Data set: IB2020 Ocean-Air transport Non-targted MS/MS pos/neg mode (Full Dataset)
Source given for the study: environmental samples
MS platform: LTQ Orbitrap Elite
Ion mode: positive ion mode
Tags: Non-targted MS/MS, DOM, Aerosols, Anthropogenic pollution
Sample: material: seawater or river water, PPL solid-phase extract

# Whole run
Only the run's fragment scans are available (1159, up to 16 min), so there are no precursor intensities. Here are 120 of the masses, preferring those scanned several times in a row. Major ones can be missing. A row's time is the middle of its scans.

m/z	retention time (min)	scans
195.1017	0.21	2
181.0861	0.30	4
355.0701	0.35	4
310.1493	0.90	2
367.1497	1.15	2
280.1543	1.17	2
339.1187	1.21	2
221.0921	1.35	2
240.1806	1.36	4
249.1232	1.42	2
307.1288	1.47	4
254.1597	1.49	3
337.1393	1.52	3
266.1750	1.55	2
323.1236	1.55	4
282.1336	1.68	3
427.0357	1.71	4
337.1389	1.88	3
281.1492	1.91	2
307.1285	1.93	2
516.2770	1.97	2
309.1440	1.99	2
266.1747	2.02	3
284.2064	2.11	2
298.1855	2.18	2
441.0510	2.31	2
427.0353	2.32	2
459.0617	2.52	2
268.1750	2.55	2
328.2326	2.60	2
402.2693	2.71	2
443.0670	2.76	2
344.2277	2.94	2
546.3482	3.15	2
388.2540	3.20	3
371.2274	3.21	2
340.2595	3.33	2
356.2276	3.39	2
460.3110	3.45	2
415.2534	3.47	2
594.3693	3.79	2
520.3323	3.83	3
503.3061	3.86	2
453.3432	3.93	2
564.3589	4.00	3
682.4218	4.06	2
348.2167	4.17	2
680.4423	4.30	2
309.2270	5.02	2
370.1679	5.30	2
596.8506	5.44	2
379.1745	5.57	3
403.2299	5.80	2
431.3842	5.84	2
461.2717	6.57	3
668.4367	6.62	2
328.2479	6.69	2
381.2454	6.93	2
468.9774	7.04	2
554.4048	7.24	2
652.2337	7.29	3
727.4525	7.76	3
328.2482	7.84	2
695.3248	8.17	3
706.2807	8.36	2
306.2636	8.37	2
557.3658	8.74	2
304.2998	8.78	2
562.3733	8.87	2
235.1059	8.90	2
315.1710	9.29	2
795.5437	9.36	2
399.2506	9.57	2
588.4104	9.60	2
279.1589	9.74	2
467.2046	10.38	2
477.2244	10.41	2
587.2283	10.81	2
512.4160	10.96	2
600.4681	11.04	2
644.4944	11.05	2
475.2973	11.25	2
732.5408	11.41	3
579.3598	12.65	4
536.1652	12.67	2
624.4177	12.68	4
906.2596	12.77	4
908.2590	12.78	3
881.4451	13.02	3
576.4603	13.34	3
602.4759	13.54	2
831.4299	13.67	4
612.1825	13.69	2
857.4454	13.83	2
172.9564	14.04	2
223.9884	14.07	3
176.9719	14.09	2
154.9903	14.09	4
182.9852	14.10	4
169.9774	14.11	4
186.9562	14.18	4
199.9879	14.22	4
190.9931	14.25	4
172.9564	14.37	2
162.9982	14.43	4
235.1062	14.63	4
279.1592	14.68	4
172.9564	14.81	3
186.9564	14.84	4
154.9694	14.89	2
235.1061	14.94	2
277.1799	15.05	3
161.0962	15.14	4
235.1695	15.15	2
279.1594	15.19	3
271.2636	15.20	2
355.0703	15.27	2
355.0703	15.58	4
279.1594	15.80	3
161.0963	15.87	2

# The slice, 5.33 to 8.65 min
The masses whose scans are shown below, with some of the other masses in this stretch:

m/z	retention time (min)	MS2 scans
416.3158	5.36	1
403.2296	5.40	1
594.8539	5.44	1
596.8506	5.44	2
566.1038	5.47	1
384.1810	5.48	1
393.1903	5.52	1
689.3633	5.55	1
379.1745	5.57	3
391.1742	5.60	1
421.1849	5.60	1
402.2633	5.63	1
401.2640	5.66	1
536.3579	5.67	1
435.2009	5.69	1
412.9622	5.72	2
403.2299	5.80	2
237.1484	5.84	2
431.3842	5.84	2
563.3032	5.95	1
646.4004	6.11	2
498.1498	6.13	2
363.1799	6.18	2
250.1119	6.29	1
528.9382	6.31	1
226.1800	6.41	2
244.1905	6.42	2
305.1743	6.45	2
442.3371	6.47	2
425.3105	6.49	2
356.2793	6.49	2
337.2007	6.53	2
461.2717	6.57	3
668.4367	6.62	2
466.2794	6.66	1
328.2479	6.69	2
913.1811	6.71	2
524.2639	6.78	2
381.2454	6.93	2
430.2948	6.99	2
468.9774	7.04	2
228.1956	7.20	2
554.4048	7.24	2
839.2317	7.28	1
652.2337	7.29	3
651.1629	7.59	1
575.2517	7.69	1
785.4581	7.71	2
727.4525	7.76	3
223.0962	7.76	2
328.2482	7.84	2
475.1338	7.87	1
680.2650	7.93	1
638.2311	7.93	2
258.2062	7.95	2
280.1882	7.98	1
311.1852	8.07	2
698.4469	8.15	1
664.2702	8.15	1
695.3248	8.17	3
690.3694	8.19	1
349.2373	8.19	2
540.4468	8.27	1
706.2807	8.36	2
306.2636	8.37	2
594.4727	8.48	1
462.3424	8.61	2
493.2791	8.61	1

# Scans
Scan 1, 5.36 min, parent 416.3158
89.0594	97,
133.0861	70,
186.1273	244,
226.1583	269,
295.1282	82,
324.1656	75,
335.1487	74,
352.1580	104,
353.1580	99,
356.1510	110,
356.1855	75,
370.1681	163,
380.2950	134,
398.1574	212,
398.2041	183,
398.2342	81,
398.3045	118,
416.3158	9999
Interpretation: Tentative composition C26H42NO3+.

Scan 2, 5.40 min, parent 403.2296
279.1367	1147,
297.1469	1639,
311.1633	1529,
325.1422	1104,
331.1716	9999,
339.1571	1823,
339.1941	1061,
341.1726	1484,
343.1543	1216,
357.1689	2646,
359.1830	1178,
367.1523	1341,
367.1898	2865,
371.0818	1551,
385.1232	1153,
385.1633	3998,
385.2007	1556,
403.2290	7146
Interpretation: Reads as calcium adduct ion (CaC18H39N2O3S+).

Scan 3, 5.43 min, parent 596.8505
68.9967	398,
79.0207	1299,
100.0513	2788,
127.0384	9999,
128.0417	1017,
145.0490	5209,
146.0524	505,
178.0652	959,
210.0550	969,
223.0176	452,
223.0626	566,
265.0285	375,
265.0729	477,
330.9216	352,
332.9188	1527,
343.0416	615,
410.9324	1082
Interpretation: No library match. Formula: undetermined. Low-mass fragments fit 145.0490 C6H9O4+, 127.0384 C6H7O3+.

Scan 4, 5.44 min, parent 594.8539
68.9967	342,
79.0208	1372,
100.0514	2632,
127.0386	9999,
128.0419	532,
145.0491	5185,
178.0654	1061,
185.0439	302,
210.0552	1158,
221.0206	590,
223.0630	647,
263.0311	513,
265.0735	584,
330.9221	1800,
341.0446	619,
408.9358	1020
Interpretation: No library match. Formula: undetermined. Low-mass fragments fit 145.0491 C6H9O4+, 127.0386 C6H7O3+.

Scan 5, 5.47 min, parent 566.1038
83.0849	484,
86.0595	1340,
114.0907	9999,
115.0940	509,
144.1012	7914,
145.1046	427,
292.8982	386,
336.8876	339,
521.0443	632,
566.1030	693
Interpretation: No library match. Formula: undetermined. Low-mass fragments fit 144.1012 C7H14NO2+, 114.0907 C6H12NO+, 86.0595 C4H8NO+.

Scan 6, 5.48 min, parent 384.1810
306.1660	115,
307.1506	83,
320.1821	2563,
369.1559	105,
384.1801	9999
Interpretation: Tentative composition C17H31NNaO5S+. This ion alone may not settle the call.
Fragment ions: 306.1660 C15H25NNaO4+ (C2H6OS lost) | 320.1821 C16H27NNaO4+ (CH4OS lost) | 384.1801 precursor

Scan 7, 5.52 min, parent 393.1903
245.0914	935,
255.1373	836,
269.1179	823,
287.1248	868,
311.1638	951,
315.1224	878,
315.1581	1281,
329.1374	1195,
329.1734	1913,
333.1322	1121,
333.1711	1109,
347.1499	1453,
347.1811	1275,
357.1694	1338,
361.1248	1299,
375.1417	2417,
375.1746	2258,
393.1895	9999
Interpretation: Ion formula C21H29O7+; adduct and structure open. This scan alone may not settle the call.
Fragment ions: 255.1373 C17H19O2+ (C4H10O5 lost) | 311.1638 C20H23O3+ | 315.1224 C18H19O5+ | 315.1581 C19H23O4+ (C2H6O3 lost) | 329.1374 C19H21O5+ | 329.1734 C20H25O4+ (CH2O2 + H2O lost) | 333.1322 C18H21O6+ (C3H8O lost) | 357.1694 C21H25O5+ (2 H2O lost) | 393.1895 precursor
Structure candidates for C21H28O7 [M+H]+, most likely first: Nothospondin, COC1=C(C)C2CC(=O)OC3CC4C(C)C(O)C(O)C(=O)C4(C)C(C1=O)C32C, p=8% | COC1=C(C)C2CC(=O)OC3C(O)C4C(C)CC(O)C(=O)C4(C)C(C1=O)C23C, p=4% | COC1=CC(C)C2CC3OC(=O)CC4C(C)(O)C(=O)C(O)C(C2(C)C1=O)C34C, p=4% | not listed, p=84%

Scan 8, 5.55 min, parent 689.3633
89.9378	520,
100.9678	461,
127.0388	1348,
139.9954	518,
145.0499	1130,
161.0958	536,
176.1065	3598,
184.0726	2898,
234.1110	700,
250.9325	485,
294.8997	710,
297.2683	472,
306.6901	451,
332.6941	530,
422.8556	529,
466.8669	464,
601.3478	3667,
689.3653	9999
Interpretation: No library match. Formula: undetermined. Low-mass fragments fit 145.0499 C7H5N4+, 127.0388 C6H7O3+.

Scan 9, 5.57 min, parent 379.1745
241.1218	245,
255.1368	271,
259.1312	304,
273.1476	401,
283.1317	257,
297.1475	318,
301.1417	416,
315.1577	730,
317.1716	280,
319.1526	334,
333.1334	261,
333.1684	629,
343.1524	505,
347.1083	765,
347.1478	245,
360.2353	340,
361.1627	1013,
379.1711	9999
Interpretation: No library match. Formula: undetermined. Mass differences fit H2O to 361.1627, 2 H2O to 343.1524, CH2O2 to 333.1684, CH2O2 + H2O to 315.1577.

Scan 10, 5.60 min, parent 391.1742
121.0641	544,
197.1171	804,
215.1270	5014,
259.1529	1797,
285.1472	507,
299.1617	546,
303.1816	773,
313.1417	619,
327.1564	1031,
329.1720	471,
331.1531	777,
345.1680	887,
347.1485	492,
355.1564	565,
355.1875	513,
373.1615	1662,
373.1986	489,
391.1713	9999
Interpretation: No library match. Candidate ion formulas, none certain: C16H28ClN4O5+ 0.09. Mass differences fit H2O to 373.1615, CH2O2 to 345.1680, C2H4O2 to 331.1531, CH2O2 + H2O to 327.1564. Low-mass fragments fit 121.0641 C8H9O+.

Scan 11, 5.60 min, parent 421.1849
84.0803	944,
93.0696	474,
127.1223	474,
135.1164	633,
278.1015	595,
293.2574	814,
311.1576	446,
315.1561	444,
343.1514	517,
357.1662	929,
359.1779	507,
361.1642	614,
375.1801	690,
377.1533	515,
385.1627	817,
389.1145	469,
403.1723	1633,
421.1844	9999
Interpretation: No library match. Formula: undetermined. Mass differences fit H2O to 403.1723, 2 H2O to 385.1627. Low-mass fragments fit 135.1164 C10H15+, 127.1223 C7H15N2+, 93.0696 C7H9+, 84.0803 C5H10N+.

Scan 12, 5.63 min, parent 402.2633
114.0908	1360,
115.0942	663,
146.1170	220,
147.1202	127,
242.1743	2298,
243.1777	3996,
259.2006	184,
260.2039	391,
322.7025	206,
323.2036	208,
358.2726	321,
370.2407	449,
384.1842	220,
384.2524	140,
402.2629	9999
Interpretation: Tentative composition C24H36NO4+. This scan alone may not settle the call.

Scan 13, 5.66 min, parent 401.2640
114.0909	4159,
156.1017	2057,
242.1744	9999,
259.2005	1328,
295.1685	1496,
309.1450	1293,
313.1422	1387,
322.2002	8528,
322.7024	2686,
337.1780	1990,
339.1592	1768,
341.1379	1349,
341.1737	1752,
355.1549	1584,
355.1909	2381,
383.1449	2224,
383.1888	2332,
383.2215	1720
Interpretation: Ion formula C20H37N2O6+; adduct and structure open. This scan alone may not settle the call.

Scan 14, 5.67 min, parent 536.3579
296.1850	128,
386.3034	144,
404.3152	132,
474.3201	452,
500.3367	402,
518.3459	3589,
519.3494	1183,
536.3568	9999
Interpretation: Tentative composition C30H50NO7+.
Fragment ions: 386.3034 C25H40NO2+ (C5H10O5 lost) | 474.3201 C28H44NO5+ (C2H6O2 lost) | 500.3367 C30H46NO5+ (2 H2O lost) | 518.3459 C30H48NO6+ (H2O lost) | 536.3568 precursor

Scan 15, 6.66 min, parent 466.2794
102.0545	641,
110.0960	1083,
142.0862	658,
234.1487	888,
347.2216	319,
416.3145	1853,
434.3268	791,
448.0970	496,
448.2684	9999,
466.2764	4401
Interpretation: Tentative composition C25H40NO7+.
Fragment ions: 102.0545 C4H8NO2+ | 110.0960 C7H12N+ | 142.0862 C7H12NO2+ | 234.1487 C14H20NO2+ | 448.2684 C25H38NO6+ (H2O lost) | 466.2764 precursor

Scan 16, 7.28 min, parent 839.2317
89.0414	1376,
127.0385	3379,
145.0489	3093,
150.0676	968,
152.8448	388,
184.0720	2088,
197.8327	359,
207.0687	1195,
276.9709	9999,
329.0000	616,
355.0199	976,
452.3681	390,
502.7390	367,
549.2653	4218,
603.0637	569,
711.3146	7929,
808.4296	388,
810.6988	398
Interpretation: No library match. Formula: undetermined. Low-mass fragments fit 145.0489 C6H9O4+, 127.0385 C6H7O3+.

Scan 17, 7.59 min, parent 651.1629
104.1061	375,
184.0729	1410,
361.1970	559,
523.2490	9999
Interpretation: Ion C27H31BrF3N8O3+; neutral C27H30BrF3N8O3, RDBE 15; structure open.
Fragment ions: 523.2490 C27H31F2N7O2+•

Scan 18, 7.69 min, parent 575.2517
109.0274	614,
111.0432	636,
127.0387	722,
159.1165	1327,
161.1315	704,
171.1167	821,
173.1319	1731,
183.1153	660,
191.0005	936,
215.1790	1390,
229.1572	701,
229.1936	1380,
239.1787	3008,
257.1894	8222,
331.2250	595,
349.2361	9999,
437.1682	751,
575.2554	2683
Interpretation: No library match. Candidate ion formulas, none certain: C27H43O11S+ 0.36. Low-mass fragments fit 173.1319 C13H17+, 171.1167 C13H15+, 161.1315 C12H17+, 159.1165 C12H15+, 127.0387 C6H7O3+, 111.0432 C6H7O2+.

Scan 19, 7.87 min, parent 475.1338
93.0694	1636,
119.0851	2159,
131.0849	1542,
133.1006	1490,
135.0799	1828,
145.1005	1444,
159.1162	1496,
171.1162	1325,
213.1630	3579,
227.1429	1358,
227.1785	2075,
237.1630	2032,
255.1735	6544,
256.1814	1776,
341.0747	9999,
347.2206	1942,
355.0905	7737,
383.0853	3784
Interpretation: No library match. Formula: undetermined. Low-mass fragments fit 171.1162 C13H15+, 159.1162 C12H15+, 145.1005 C11H13+, 135.0799 C9H11O+, 133.1006 C10H13+, 131.0849 C10H11+, 119.0851 C9H11+, 93.0694 C7H9+.

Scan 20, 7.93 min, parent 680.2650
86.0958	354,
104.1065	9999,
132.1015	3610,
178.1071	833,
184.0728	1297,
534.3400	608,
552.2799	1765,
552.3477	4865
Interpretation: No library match. Formula: undetermined. Low-mass fragments fit 132.1015 C6H14NO2+, 104.1065 C5H14NO+.

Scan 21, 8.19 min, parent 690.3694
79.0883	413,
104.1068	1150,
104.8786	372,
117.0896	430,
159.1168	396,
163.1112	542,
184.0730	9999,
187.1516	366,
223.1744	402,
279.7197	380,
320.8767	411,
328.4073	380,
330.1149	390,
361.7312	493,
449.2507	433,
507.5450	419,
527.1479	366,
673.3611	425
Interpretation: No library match. Formula: undetermined. Low-mass fragments fit 163.1112 C11H15O+, 104.1068 C5H14NO+.

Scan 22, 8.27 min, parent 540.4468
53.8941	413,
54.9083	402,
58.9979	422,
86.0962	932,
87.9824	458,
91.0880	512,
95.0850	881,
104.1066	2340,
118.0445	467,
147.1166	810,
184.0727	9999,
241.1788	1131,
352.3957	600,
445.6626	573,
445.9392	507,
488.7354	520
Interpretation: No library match. Formula: undetermined. Low-mass fragments fit 147.1166 C11H15+, 104.1066 C5H14NO+, 95.0850 C7H11+, 86.0962 C5H12N+.

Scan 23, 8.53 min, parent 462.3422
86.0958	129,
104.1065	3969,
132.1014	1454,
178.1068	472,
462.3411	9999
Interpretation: Ion formula C24H48NO7+; adduct and structure open.
Fragment ions: 104.1065 C5H14NO+ | 132.1014 C6H14NO2+ | 178.1068 C7H16NO4+ | 462.3411 precursor

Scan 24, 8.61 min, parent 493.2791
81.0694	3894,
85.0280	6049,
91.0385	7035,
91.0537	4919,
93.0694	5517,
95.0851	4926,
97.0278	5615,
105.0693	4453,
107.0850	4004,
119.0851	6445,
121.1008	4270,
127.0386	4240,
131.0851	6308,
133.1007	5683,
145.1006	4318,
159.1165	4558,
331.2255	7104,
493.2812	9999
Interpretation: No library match. Candidate ion formulas, none certain: C27H41O8+ 0.89. If C27H41O8+: assigned product ions: 331.2255 C21H31O3+, 159.1165 C12H15+, 145.1006 C11H13+, 133.1007 C10H13+, 131.0851 C10H11+, 127.0386 C6H7O3+, 121.1008 C9H13+, 119.0851 C9H11+, 107.0850 C8H11+, 105.0693 C8H9+, 97.0278 C5H5O2+, 95.0851 C7H11+, 93.0694 C7H9+, 91.0537 C7H7+, 91.0385 C3H7O3+, 85.0280 C4H5O2+, 81.0694 C6H9+. Mass differences fit C6H10O5 to 331.2255.

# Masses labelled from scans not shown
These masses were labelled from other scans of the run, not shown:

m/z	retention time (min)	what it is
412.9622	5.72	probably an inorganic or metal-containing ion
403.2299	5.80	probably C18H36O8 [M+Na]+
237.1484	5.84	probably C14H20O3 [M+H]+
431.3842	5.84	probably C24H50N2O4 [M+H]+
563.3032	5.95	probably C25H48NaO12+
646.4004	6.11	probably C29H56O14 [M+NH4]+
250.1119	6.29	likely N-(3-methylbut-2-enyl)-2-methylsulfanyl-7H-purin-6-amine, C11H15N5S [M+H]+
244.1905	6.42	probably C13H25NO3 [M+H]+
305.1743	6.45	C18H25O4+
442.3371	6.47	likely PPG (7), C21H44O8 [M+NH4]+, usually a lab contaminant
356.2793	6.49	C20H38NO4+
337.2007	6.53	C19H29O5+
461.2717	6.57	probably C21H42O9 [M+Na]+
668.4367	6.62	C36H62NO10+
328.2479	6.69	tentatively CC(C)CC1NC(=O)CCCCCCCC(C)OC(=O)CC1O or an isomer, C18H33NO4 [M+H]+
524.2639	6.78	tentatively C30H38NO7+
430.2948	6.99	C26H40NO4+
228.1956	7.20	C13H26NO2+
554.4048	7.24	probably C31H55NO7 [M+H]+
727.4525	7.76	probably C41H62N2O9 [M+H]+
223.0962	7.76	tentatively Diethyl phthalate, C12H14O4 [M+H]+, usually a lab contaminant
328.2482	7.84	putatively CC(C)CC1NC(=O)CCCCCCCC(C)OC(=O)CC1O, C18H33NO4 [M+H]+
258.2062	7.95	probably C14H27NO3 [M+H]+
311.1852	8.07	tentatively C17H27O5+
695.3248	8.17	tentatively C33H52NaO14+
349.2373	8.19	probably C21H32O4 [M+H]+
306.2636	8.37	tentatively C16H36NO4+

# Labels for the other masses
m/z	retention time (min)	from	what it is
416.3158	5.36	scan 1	tentatively C26H42NO3+
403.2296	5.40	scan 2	probably a calcium adduct ion
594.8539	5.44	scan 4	not assigned
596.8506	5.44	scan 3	not assigned
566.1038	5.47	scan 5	not assigned
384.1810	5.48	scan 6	tentatively C17H31NNaO5S+
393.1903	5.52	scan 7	probably C21H29O7+
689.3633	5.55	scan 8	not assigned
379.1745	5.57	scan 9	not assigned
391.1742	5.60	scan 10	not assigned
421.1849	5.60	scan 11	not assigned
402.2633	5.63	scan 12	tentatively C24H36NO4+
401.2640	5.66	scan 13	probably C20H37N2O6+
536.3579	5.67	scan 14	tentatively C30H50NO7+
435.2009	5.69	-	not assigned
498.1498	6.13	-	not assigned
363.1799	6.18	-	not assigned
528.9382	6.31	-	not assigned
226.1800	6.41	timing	probably [M+H-H2O]+ of the molecule that gives 244.1905 (C13H25NO3)
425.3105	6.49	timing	probably [M+H]+ of the molecule that gives 442.3371 (likely PPG (7)), usually a lab contaminant
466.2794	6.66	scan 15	tentatively C25H40NO7+
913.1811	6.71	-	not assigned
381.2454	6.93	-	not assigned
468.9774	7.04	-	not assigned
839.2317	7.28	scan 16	not assigned
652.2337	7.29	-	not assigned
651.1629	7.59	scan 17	C27H31BrF3N8O3+
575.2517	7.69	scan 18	not assigned
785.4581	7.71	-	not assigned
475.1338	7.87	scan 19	not assigned
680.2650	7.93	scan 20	not assigned
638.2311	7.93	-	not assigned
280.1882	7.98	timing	probably [M+Na]+ of the molecule that gives 258.2062 (C14H27NO3)
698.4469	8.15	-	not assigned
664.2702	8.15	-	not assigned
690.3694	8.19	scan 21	not assigned
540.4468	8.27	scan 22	not assigned
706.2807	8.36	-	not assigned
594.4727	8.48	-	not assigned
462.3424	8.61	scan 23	C24H48NO7+
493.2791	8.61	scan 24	not assigned

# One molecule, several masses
- At 6.42 min, 2 masses probably come from one molecule, C13H25NO3: 244.1905 [M+H]+ and 226.1800 [M+H-H2O]+.
- At 6.47 min, 2 masses probably come from one molecule, likely PPG (7) (C21H44O8), usually a lab contaminant: 442.3371 [M+NH4]+ and 425.3105 [M+H]+.
- At 7.95 min, 2 masses probably come from one molecule, C14H27NO3: 258.2062 [M+H]+ and 280.1882 [M+Na]+.